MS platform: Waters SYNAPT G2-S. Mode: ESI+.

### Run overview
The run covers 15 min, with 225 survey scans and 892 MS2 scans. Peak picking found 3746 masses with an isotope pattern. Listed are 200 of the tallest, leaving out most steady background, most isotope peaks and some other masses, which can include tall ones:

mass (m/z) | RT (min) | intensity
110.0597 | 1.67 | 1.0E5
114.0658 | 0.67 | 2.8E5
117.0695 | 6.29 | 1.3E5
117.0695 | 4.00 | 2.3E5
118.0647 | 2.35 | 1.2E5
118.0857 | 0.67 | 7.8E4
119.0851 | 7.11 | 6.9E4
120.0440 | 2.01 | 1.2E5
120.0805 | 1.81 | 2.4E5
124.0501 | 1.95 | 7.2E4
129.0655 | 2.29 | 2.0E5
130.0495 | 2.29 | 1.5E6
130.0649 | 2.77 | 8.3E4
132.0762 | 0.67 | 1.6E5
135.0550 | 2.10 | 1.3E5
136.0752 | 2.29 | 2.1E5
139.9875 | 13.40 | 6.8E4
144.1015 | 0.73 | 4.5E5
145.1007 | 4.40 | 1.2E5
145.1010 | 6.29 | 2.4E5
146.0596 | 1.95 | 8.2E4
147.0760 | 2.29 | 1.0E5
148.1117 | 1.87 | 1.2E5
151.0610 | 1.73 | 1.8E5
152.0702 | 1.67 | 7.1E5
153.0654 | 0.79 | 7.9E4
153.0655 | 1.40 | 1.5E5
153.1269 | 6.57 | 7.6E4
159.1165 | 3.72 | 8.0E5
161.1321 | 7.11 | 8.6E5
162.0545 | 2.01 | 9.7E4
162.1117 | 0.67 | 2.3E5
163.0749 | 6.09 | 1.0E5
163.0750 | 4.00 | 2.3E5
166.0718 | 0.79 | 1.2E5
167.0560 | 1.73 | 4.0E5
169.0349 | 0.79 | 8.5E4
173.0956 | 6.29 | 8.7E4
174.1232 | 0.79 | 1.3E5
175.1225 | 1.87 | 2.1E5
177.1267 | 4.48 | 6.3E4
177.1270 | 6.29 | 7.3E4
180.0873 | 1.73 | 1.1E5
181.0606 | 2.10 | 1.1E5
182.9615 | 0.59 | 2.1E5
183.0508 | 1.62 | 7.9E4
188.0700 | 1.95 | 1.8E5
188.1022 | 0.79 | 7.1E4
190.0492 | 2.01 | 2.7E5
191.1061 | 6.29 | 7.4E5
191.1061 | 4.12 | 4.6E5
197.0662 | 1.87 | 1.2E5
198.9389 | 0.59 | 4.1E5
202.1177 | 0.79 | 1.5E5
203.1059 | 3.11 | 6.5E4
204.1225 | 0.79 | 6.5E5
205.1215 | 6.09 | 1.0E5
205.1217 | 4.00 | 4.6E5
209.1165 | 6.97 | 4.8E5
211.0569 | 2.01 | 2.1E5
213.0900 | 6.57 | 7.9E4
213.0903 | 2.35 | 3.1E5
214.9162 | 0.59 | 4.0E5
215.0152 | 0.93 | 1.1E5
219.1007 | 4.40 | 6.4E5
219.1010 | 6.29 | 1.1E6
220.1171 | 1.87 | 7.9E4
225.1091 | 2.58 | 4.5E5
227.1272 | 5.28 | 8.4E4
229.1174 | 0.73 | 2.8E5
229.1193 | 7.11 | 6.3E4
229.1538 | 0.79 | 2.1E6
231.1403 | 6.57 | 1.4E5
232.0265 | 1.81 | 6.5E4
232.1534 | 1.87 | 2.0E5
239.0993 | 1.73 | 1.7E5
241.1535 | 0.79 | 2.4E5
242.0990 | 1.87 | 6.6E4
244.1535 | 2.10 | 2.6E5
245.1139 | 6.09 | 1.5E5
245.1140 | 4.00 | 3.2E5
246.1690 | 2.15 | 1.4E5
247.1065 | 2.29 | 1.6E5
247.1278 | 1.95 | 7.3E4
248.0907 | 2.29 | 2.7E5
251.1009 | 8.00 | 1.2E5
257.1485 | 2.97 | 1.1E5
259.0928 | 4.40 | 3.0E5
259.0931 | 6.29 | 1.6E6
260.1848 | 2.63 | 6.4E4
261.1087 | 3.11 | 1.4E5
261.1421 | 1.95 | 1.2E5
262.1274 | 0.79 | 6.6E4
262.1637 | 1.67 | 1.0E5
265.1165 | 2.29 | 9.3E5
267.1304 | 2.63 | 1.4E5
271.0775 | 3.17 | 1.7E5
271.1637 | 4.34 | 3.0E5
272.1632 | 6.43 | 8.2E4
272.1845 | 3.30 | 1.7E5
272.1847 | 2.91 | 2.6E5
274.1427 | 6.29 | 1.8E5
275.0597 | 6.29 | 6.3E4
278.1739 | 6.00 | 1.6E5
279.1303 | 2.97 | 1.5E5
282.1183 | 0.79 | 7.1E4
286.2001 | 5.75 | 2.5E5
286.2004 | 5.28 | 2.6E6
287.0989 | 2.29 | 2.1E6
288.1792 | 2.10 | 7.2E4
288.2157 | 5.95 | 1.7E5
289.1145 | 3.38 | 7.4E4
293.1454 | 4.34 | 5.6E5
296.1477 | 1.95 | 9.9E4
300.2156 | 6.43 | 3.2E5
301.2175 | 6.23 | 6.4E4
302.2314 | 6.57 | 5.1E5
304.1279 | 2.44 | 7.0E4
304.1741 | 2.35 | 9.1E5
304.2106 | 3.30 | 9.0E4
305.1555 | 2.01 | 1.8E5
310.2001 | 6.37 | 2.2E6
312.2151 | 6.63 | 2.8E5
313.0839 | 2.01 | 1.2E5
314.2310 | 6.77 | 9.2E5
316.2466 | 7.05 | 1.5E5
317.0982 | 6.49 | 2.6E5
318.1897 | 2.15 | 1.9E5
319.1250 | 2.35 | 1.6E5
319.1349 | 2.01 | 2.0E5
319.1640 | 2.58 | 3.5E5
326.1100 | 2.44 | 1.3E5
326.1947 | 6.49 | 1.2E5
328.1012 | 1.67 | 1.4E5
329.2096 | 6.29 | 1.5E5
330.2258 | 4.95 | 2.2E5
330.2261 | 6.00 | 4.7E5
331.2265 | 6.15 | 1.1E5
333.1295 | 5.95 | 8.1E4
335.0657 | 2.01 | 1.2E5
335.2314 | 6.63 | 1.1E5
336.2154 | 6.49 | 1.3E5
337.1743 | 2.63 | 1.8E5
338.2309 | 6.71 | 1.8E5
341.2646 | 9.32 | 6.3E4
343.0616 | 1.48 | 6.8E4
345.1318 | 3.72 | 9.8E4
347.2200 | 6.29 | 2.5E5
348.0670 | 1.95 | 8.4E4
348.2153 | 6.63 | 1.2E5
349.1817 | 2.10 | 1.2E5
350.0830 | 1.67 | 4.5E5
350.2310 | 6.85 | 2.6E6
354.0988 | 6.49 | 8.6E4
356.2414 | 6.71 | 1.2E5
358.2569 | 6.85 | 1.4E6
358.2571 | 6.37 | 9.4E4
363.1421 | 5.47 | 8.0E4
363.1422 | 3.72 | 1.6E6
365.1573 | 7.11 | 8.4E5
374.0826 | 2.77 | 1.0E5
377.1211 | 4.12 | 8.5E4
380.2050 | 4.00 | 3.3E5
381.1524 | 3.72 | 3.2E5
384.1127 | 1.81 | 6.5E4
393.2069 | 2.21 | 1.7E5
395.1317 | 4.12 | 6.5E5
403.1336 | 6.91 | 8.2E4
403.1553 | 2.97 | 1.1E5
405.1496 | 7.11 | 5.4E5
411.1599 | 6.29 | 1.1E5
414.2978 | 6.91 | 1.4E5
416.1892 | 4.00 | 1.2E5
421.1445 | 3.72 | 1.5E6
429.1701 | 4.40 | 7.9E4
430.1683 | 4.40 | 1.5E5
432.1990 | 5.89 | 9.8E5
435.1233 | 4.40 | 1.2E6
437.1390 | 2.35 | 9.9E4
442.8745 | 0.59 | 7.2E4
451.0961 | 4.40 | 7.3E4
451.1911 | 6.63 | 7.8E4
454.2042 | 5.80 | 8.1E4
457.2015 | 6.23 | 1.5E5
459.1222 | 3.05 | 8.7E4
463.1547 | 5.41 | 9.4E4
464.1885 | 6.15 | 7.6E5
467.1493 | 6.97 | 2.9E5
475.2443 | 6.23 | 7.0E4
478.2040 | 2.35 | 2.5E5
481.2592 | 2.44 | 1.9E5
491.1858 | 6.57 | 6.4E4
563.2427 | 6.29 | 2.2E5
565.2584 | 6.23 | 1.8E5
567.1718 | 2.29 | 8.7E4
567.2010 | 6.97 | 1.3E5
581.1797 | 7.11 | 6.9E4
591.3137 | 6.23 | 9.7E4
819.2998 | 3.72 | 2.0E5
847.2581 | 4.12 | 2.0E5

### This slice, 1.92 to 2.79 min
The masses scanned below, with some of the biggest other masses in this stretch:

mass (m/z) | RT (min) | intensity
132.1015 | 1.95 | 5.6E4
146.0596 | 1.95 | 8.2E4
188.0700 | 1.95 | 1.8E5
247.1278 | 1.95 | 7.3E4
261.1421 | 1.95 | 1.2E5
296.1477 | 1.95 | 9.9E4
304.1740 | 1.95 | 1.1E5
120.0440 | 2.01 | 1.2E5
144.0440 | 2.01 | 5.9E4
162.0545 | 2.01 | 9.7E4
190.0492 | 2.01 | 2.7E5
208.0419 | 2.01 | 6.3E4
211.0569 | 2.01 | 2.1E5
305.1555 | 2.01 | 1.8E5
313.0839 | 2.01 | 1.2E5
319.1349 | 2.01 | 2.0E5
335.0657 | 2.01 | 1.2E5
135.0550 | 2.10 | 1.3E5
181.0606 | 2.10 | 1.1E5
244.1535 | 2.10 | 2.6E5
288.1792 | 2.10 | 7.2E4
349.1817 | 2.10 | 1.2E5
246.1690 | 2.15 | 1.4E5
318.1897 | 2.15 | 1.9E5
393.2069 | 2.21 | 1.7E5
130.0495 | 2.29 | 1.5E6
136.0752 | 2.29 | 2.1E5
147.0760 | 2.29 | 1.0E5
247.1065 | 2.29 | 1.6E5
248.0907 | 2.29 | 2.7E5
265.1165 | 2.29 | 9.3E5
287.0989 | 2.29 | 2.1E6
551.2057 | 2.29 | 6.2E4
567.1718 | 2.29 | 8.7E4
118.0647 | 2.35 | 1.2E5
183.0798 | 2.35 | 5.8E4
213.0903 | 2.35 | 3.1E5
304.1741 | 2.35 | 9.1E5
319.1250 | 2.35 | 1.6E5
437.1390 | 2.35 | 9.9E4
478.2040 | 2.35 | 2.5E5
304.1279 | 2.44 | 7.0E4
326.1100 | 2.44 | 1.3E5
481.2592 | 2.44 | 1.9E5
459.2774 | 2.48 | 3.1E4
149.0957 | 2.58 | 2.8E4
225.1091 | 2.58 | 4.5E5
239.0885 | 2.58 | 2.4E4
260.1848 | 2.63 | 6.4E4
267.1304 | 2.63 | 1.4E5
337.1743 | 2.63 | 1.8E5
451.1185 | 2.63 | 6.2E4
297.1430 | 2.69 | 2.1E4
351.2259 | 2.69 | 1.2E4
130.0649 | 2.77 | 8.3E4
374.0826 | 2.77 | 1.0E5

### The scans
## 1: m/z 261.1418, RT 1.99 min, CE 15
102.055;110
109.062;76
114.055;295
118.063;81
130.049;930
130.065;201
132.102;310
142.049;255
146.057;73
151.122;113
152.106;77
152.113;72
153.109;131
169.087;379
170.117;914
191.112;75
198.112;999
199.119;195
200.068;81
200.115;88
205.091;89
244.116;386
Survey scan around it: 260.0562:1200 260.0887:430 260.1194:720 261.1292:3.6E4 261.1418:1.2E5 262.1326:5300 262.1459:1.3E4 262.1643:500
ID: Tentatively CC(C)CC(NC(CCC(N)=O)C(=O)O)C(=O)O or a related isomer (C11H20N2O5, [M+H]+). Likely class: Carboxylic acids and derivatives. A better scan would help confirm this.
Peak assignments: 102.055 = C4H8NO2+ loss of C7H13NO3 | 109.062 = C2H9N2O3+ loss of C9H12O2 | 114.055 = C5H8NO2+ loss of C6H13NO3 | 130.049 = C5H8NO3+ loss of C6H13NO2 | 130.065 = C9H8N+ | 132.102 = C6H14NO2+ loss of C5H7NO3 | 142.049 = C6H8NO3+ loss of C5H13NO2 | 151.122 = C9H15N2+ loss of C2H6O5 | 152.106 = C9H14NO+ loss of C2H7NO4 | 169.087 = C9H13O3+ loss of C2H8N2O2 | 170.117 = C9H16NO2+ loss of C2H5NO3 | 198.112 = C10H16NO3+ loss of CH5NO2 | 244.116 = C11H18NO5+ loss of NH3
Structure candidates for C11H20N2O5 [M+H]+, most likely first: 29% CC(C)CC(NC(CCC(N)=O)C(=O)O)C(=O)O | 71% something else

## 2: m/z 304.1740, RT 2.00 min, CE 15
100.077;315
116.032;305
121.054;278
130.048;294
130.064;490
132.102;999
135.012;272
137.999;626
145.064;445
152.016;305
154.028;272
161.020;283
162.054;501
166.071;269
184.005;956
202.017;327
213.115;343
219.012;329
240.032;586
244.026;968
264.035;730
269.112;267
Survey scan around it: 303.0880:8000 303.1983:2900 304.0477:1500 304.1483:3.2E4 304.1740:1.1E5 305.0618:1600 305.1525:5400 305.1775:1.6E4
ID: The ion is C14H26NO6+. A better scan would help confirm this. Much of the strong signal is not assigned to this ion.

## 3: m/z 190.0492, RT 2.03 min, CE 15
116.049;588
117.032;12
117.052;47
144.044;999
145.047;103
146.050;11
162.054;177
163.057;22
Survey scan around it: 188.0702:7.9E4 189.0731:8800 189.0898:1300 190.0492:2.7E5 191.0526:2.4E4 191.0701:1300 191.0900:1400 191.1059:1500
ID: [M+H]+ of C10H7NO3, probably Kynurenic acid, O=C(O)c1cc(=O)c2ccccc2[nH]1. Likely class: Quinolines and derivatives.
Peak assignments: 116.049 = C8H6N+ loss of C2H2O3 | 144.044 = C9H6NO+ loss of CH2O2 | 162.054 = C9H8NO2+ loss of CO
Structure candidates for C10H7NO3 [M+H]+, most likely first: 89% Kynurenic acid, O=C(O)c1cc(=O)c2ccccc2[nH]1 | 11% something else

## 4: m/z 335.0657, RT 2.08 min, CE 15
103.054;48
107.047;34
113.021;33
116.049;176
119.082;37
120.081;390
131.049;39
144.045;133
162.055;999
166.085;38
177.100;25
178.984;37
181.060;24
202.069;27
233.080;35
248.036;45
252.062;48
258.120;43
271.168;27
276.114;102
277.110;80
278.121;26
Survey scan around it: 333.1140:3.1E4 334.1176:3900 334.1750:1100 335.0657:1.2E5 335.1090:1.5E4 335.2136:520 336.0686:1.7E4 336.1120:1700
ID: Tentatively Acetaminophen mercapturate, CC(=O)Nc1ccc(O)c(SCC(NC(C)=O)C(=O)O)c1 or a related isomer (C13H16N2O5S, [M+Na]+). Likely class: Carboxylic acids and derivatives. A better scan would help confirm this.
Peak assignments: 103.054 = C8H7+ | 116.049 = C8H6N+ | 120.081 = C8H10N+ | 162.055 = C9H8NO2+ loss of C4H8NNaO3S
Structure candidates for C13H16N2O5S [M+Na]+, most likely first: 32% Acetaminophen mercapturate, CC(=O)Nc1ccc(O)c(SCC(NC(C)=O)C(=O)O)c1 | 68% something else

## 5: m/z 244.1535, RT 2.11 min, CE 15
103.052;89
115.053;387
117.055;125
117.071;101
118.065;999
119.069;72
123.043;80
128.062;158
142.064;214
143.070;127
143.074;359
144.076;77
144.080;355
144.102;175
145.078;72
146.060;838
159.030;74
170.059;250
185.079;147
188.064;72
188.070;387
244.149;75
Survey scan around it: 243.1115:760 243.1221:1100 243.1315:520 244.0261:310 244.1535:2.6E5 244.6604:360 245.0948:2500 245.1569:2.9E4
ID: Ion formula probably C12H22NO4+. A better scan would help confirm this.
Peak assignments: 115.053 = C9H7+ | 117.071 = C9H9+ | 118.065 = C8H8N+ | 142.064 = C10H8N+ | 143.070 = C7H11O3+ loss of C5H11NO | 144.080 = C10H10N+ | 144.102 = C7H14NO2+ loss of C5H8O2 | 146.060 = C9H8NO+

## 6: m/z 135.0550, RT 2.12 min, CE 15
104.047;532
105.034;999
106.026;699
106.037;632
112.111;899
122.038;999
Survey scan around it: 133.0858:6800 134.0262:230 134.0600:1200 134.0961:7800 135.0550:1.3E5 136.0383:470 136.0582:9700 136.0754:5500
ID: The ion is C7H7N2O+. A better scan would help confirm this. Much of the strong signal is not assigned to this ion.

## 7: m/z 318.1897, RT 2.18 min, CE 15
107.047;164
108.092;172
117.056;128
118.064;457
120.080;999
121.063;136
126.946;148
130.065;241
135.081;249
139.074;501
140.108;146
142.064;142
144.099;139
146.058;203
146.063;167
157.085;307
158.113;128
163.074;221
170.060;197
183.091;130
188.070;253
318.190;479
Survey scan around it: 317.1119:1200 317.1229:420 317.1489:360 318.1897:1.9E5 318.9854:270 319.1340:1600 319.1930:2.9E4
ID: Probably CAR 8:1;O2, C15H27NO6, as [M+H]+. A better scan would help confirm this.
Peak assignments: 118.064 = C8H8N+ | 120.080 = C8H10N+ | 130.065 = C9H8N+ | 135.081 = C9H11O+ | 139.074 = C8H11O2+ loss of C7H17NO4 | 140.108 = C8H14NO+ loss of C7H14O5 | 157.085 = C8H13O3+ loss of C7H15NO3 | 170.060 = C11H8NO+ | 318.190 = precursor

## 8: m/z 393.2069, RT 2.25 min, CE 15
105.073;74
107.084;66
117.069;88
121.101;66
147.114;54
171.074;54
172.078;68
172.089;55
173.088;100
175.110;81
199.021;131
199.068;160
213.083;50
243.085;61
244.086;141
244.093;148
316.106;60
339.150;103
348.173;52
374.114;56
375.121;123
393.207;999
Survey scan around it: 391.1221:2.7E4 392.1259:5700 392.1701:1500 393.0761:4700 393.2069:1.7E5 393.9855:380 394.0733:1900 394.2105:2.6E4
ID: Ion formula probably C16H34NaO9+. Another ion of the same compound would help confirm this.

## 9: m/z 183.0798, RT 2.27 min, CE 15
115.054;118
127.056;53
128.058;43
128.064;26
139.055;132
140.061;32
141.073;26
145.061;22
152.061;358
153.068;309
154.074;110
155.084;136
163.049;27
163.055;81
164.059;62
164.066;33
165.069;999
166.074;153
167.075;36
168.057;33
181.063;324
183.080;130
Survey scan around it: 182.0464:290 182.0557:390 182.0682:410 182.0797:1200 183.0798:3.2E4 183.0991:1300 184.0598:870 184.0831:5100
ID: Ion formula probably C13H11O+. Another ion of the same compound would help confirm this.
Peak assignments: 115.054 = C9H7+ loss of C4H4O | 139.055 = C11H7+ loss of C2H4O | 155.084 = C12H11+ loss of CO | 165.069 = C13H9+ loss of H2O | 183.080 = precursor

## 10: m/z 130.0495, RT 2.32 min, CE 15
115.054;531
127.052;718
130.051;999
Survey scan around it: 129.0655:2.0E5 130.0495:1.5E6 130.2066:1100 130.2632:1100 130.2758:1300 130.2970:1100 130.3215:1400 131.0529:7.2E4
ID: The ion is C5H8NO3+. May be an in-source fragment.

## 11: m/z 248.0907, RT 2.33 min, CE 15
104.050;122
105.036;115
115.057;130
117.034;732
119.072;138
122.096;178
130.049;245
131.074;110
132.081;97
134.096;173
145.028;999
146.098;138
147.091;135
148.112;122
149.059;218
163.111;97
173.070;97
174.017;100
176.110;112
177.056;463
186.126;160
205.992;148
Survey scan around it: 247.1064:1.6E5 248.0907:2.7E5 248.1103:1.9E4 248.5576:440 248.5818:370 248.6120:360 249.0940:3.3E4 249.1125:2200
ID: Likely formula C13H13NO4 ([M+H]+, ion C13H14NO4+). A better scan would help confirm this.
Peak assignments: 104.050 = C7H6N+ loss of C6H8O4 | 117.034 = C8H5O+ loss of C5H9NO3 | 130.049 = C5H8NO3+ loss of C8H6O | 132.081 = C9H10N+ loss of C4H4O4 | 134.096 = C9H12N+ loss of C4H2O4 | 145.028 = C9H5O2+ loss of C4H9NO2 | 146.098 = C10H12N+ loss of C3H2O4 | 148.112 = C10H14N+ loss of C3O4 | 149.059 = C9H9O2+ loss of C4H5NO2 | 177.056 = C10H9O3+ loss of C3H5NO
Structure candidates for C13H13NO4 [M+H]+, most likely first: 20% 2-cyanoethyl (E)-3-(4-hydroxy-3-methoxyphenyl)prop-2-enoate, COc1cc(C=CC(=O)OCCC#N)ccc1O | 4% C=CC(=O)NC(=O)C=Cc1ccc(O)c(OC)c1 (in silico) | 76% something else

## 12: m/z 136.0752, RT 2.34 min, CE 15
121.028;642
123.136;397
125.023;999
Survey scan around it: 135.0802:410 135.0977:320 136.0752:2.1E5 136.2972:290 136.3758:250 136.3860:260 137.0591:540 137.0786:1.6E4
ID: Ion formula probably C8H10NO+. A better scan would help confirm this. Much of the strong signal is not assigned to this ion.

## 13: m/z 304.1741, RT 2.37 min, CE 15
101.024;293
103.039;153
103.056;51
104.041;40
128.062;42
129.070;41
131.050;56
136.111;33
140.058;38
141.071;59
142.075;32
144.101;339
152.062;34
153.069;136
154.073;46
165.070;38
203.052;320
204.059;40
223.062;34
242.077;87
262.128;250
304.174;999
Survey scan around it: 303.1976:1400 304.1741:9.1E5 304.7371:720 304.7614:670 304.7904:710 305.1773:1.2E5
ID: Losses from the precursor: C3H6 to 262.128. Low-mass fragments fit 141.071 C11H9+, 129.070 C10H9+, 103.039 C4H7O3+.

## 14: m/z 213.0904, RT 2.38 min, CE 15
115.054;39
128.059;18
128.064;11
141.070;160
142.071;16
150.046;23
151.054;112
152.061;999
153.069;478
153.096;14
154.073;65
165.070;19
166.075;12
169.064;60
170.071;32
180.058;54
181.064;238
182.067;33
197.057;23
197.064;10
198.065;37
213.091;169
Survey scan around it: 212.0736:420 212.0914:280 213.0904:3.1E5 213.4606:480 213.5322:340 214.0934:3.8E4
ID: The ion is C14H13O2+. Likely class: Phenols.
Peak assignments: 141.070 = C11H9+ loss of C3H4O2 | 151.054 = C12H7+ loss of C2H6O2 | 153.069 = C12H9+ loss of C2H4O2 | 169.064 = C12H9O+ loss of C2H4O | 181.064 = C13H9O+ loss of CH4O | 213.091 = precursor

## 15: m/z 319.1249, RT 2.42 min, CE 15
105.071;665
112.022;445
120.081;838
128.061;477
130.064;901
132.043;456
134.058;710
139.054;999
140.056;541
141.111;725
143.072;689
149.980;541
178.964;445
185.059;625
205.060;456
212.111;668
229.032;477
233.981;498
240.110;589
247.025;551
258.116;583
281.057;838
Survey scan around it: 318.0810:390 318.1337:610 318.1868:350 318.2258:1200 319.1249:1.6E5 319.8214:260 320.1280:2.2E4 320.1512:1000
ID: Likely formula C14H20N2O5 ([M+Na]+, ion C14H20N2NaO5+). A better scan would help confirm this.
Peak assignments: 105.071 = C8H9+ | 120.081 = C8H10N+ loss of C6H10NNaO5 | 130.064 = C9H8N+ loss of C5H12NNaO5 | 132.043 = C6H7NNaO+ loss of C8H13NO4 | 134.058 = C6H9NNaO+ loss of C8H11NO4 | 139.054 = C11H7+ | 140.056 = C3H10NO5+ loss of C11H10NNa | 143.072 = C7H11O3+ loss of C7H9N2NaO2 | 149.980 = C4HNNaO4+ loss of C10H19NO
Structure candidates for C14H20N2O5 [M+Na]+, most likely first: 18% CC(=O)NC(CCCCn1c(C=O)ccc1CO)C(=O)O (in silico) | 6% CC=CC1CC(C(=O)O)N2C(=O)CC(O)C(NC(C)=O)C12 | 76% something else

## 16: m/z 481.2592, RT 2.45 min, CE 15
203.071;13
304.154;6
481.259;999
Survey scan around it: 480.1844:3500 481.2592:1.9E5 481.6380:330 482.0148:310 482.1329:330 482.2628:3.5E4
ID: [M+Na]+ of C20H42O11, probably decaethylene glycol, OCCOCCOCCOCCOCCOCCOCCOCCOCCOCCO. Likely class: Organooxygen compounds. Another ion of the same compound would help confirm this.
Peak assignments: 203.071 = C12H11O3+ | 481.259 = precursor

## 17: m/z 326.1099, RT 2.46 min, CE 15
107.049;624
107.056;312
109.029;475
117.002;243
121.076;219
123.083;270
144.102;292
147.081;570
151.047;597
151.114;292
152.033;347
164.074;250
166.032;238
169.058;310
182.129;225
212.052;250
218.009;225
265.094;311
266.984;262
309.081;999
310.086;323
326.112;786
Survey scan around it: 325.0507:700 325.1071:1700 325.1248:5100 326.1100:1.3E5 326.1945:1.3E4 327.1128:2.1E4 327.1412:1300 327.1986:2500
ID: The ion is C15H17N3NaO4+. A better scan would help confirm this.

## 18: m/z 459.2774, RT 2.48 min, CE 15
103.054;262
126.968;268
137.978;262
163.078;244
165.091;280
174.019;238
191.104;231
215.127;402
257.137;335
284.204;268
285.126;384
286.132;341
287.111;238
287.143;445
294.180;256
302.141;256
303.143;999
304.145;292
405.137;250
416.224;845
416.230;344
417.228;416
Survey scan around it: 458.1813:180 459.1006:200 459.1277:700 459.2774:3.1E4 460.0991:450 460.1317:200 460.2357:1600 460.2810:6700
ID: The ion is C20H43O11+. A better scan would help confirm this. Much of the strong signal is not assigned to this ion.

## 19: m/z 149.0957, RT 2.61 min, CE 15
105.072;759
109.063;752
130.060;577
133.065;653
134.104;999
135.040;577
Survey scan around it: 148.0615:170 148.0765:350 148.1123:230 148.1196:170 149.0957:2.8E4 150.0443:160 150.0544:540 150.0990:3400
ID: Ion formula probably C10H13O+. Much of the strong signal is not assigned to this ion.

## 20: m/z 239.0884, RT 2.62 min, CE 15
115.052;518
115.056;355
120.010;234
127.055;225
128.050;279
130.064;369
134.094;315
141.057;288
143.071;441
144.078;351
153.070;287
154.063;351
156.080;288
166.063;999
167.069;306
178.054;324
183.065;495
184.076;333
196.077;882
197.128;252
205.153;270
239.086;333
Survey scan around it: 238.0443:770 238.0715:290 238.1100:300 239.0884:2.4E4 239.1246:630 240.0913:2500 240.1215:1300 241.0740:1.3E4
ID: Low-mass fragments fit 127.055 C10H7+.

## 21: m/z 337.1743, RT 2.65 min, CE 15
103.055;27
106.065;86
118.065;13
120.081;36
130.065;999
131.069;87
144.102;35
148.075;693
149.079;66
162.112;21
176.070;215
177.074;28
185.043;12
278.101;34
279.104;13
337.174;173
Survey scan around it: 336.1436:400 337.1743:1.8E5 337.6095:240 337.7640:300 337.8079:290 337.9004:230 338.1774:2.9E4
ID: Ion formula probably C17H25N2O5+. Another ion of the same compound would help confirm this.
Peak assignments: 106.065 = C7H8N+ | 130.065 = C9H8N+ | 148.075 = C9H10NO+ loss of C8H15NO4 | 176.070 = C10H10NO2+ loss of C7H15NO3 | 337.174 = precursor

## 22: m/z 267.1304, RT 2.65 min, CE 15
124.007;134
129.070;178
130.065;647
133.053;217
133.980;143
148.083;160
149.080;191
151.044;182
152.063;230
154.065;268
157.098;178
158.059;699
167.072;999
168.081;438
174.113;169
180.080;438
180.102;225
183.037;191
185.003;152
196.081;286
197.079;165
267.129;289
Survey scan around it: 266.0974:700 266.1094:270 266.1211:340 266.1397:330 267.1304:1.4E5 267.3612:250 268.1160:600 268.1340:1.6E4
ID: Tentatively hexanoylglutamine, CCCCCC(=O)NC(CCC(N)=O)C(=O)O or a related isomer (C11H20N2O4, [M+Na]+). A better scan would help confirm this.
Peak assignments: 129.070 = C10H9+ | 130.065 = C9H8N+ | 149.080 = C6H13O4+ loss of C5H7N2Na | 174.113 = C8H16NO3+ loss of C3H4NNaO | 180.102 = C10H14NO2+ | 183.037 = C5H8N2NaO4+ loss of C6H12 | 197.079 = C8H14NaO4+ loss of C3H6N2 | 267.129 = precursor
Structure candidates for C11H20N2O4 [M+Na]+, most likely first: 31% hexanoylglutamine, CCCCCC(=O)NC(CCC(N)=O)C(=O)O | 4% isocaproylglutamine, CC(C)CCC(=O)NC(CCC(N)=O)C(=O)O | 65% something else

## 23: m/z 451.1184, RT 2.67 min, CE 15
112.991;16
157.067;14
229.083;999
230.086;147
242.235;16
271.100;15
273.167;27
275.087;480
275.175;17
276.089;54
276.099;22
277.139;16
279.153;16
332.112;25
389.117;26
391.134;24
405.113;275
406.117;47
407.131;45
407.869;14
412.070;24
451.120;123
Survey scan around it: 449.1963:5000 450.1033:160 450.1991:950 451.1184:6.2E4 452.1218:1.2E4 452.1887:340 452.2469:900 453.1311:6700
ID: Losses from the precursor: CH2O2 to 405.113, C6H8O6 to 275.087. Tentative formulas, best first: C20H23N2O8S+, score 0.26.

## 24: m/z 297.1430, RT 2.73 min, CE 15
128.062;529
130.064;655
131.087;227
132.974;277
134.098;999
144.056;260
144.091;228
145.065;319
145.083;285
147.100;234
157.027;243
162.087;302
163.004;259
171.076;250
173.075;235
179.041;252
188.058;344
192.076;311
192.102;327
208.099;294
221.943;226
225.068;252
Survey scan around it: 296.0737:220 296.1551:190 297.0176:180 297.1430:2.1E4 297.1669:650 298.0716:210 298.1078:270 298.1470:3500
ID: Ion formula probably C14H21N2O5+. A better scan would help confirm this.
Peak assignments: 130.064 = C9H8N+ loss of C5H13NO5 | 131.087 = C10H11+ loss of C4H10N2O5 | 134.098 = C9H12N+ loss of C5H9NO5 | 145.065 = C10H9O+ loss of C4H12N2O4 | 171.076 = C7H11N2O3+ loss of C7H10O2 | 192.102 = C11H14NO2+ loss of C3H7NO3

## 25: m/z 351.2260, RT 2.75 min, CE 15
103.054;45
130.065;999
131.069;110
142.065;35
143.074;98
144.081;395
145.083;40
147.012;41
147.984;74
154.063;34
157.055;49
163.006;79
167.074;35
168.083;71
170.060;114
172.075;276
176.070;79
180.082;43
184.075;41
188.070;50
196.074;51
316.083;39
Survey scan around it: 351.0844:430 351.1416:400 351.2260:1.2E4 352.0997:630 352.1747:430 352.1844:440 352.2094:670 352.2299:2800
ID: Low-mass fragments fit 144.081 C10H10N+, 130.065 C9H8N+. Commonly read as 130.065 (indole methylene), though other structures fit.

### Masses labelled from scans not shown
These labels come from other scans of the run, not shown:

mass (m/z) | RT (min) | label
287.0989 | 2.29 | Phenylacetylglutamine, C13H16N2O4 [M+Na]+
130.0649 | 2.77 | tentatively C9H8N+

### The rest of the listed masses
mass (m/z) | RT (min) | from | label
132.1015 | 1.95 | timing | probably an in-source fragment of the molecule that gives 261.1421 (tentatively CC(C)CC(NC(CCC(N)=O)C(=O)O)C(=O)O or an isomer)
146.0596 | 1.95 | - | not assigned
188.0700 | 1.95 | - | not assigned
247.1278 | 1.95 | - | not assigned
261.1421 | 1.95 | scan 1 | tentatively CC(C)CC(NC(CCC(N)=O)C(=O)O)C(=O)O or an isomer, C11H20N2O5 [M+H]+
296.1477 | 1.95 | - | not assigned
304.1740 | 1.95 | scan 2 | probably C14H26NO6+ (the spectrum may be mixed)
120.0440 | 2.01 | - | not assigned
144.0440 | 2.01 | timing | probably an in-source fragment of the molecule that gives 190.0492 (likely Kynurenic acid)
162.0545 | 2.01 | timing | probably an in-source fragment of the molecule that gives 190.0492 (likely Kynurenic acid)
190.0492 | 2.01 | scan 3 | likely Kynurenic acid, C10H7NO3 [M+H]+
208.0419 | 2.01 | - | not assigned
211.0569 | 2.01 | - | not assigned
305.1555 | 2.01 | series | probably a PEG-type polymer or detergent, in a series with steps of C2H4O
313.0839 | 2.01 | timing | probably [M+H]+ of the molecule that gives 335.0657 (tentatively Acetaminophen mercapturate or an isomer)
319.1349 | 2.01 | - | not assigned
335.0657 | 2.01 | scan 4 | tentatively Acetaminophen mercapturate or an isomer, C13H16N2O5S [M+Na]+
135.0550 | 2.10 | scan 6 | probably C7H7N2O+ (the spectrum may be mixed)
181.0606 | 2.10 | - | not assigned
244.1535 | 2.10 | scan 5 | tentatively C12H22NO4+
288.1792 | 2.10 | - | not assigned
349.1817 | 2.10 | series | probably a PEG-type polymer or detergent, in a series with steps of C2H4O
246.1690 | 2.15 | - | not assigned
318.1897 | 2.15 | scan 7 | likely CAR 8:1;O2, C15H27NO6 [M+H]+
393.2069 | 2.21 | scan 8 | tentatively C16H34NaO9+, in a PEG-type series, so probably a contaminant
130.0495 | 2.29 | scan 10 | probably C5H8NO3+
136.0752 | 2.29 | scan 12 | tentatively C8H10NO+ (the spectrum may be mixed)
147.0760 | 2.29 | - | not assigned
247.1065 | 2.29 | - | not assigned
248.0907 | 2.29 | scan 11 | probably C13H13NO4 [M+H]+
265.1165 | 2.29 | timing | probably [M+H]+ of the molecule that gives 287.0989 (Phenylacetylglutamine)
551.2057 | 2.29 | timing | probably [2M+Na]+ of the molecule that gives 287.0989 (Phenylacetylglutamine)
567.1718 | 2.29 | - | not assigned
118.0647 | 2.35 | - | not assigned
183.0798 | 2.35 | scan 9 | tentatively C13H11O+
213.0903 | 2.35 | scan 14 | C14H13O2+
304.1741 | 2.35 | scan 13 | not assigned
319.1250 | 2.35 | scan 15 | probably C14H20N2O5 [M+Na]+
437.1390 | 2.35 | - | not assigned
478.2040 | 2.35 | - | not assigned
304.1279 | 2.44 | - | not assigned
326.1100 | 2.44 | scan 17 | probably C15H17N3NaO4+
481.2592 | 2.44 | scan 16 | likely decaethylene glycol, C20H42O11 [M+Na]+, usually a lab contaminant
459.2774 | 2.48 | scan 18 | probably C20H43O11+ (the spectrum may be mixed)
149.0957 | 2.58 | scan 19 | tentatively C10H13O+ (the spectrum may be mixed)
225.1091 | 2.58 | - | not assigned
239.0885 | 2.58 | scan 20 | not assigned
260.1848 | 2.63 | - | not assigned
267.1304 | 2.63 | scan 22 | tentatively hexanoylglutamine or an isomer, C11H20N2O4 [M+Na]+
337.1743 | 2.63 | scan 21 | tentatively C17H25N2O5+
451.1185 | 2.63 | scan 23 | not assigned
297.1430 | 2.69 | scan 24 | tentatively C14H21N2O5+
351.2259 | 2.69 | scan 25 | not assigned
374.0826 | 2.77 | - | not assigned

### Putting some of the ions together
- At 1.95 min, 2 masses probably come from one molecule, tentatively CC(C)CC(NC(CCC(N)=O)C(=O)O)C(=O)O or an isomer (C11H20N2O5): 261.1421 [M+H]+ and 132.1015 fragment.
- At 2.01 min, 3 masses probably come from one molecule, likely Kynurenic acid (C10H7NO3): 190.0492 [M+H]+, 144.0440 fragment and 162.0545 fragment.
- At 2.01 min, 2 masses probably come from one molecule, tentatively Acetaminophen mercapturate or an isomer (C13H16N2O5S): 335.0657 [M+Na]+ and 313.0839 [M+H]+.
- At 2.29 min, 3 masses probably come from one molecule, Phenylacetylglutamine (C13H16N2O4): 287.0989 [M+Na]+, 265.1165 [M+H]+ and 551.2057 [2M+Na]+.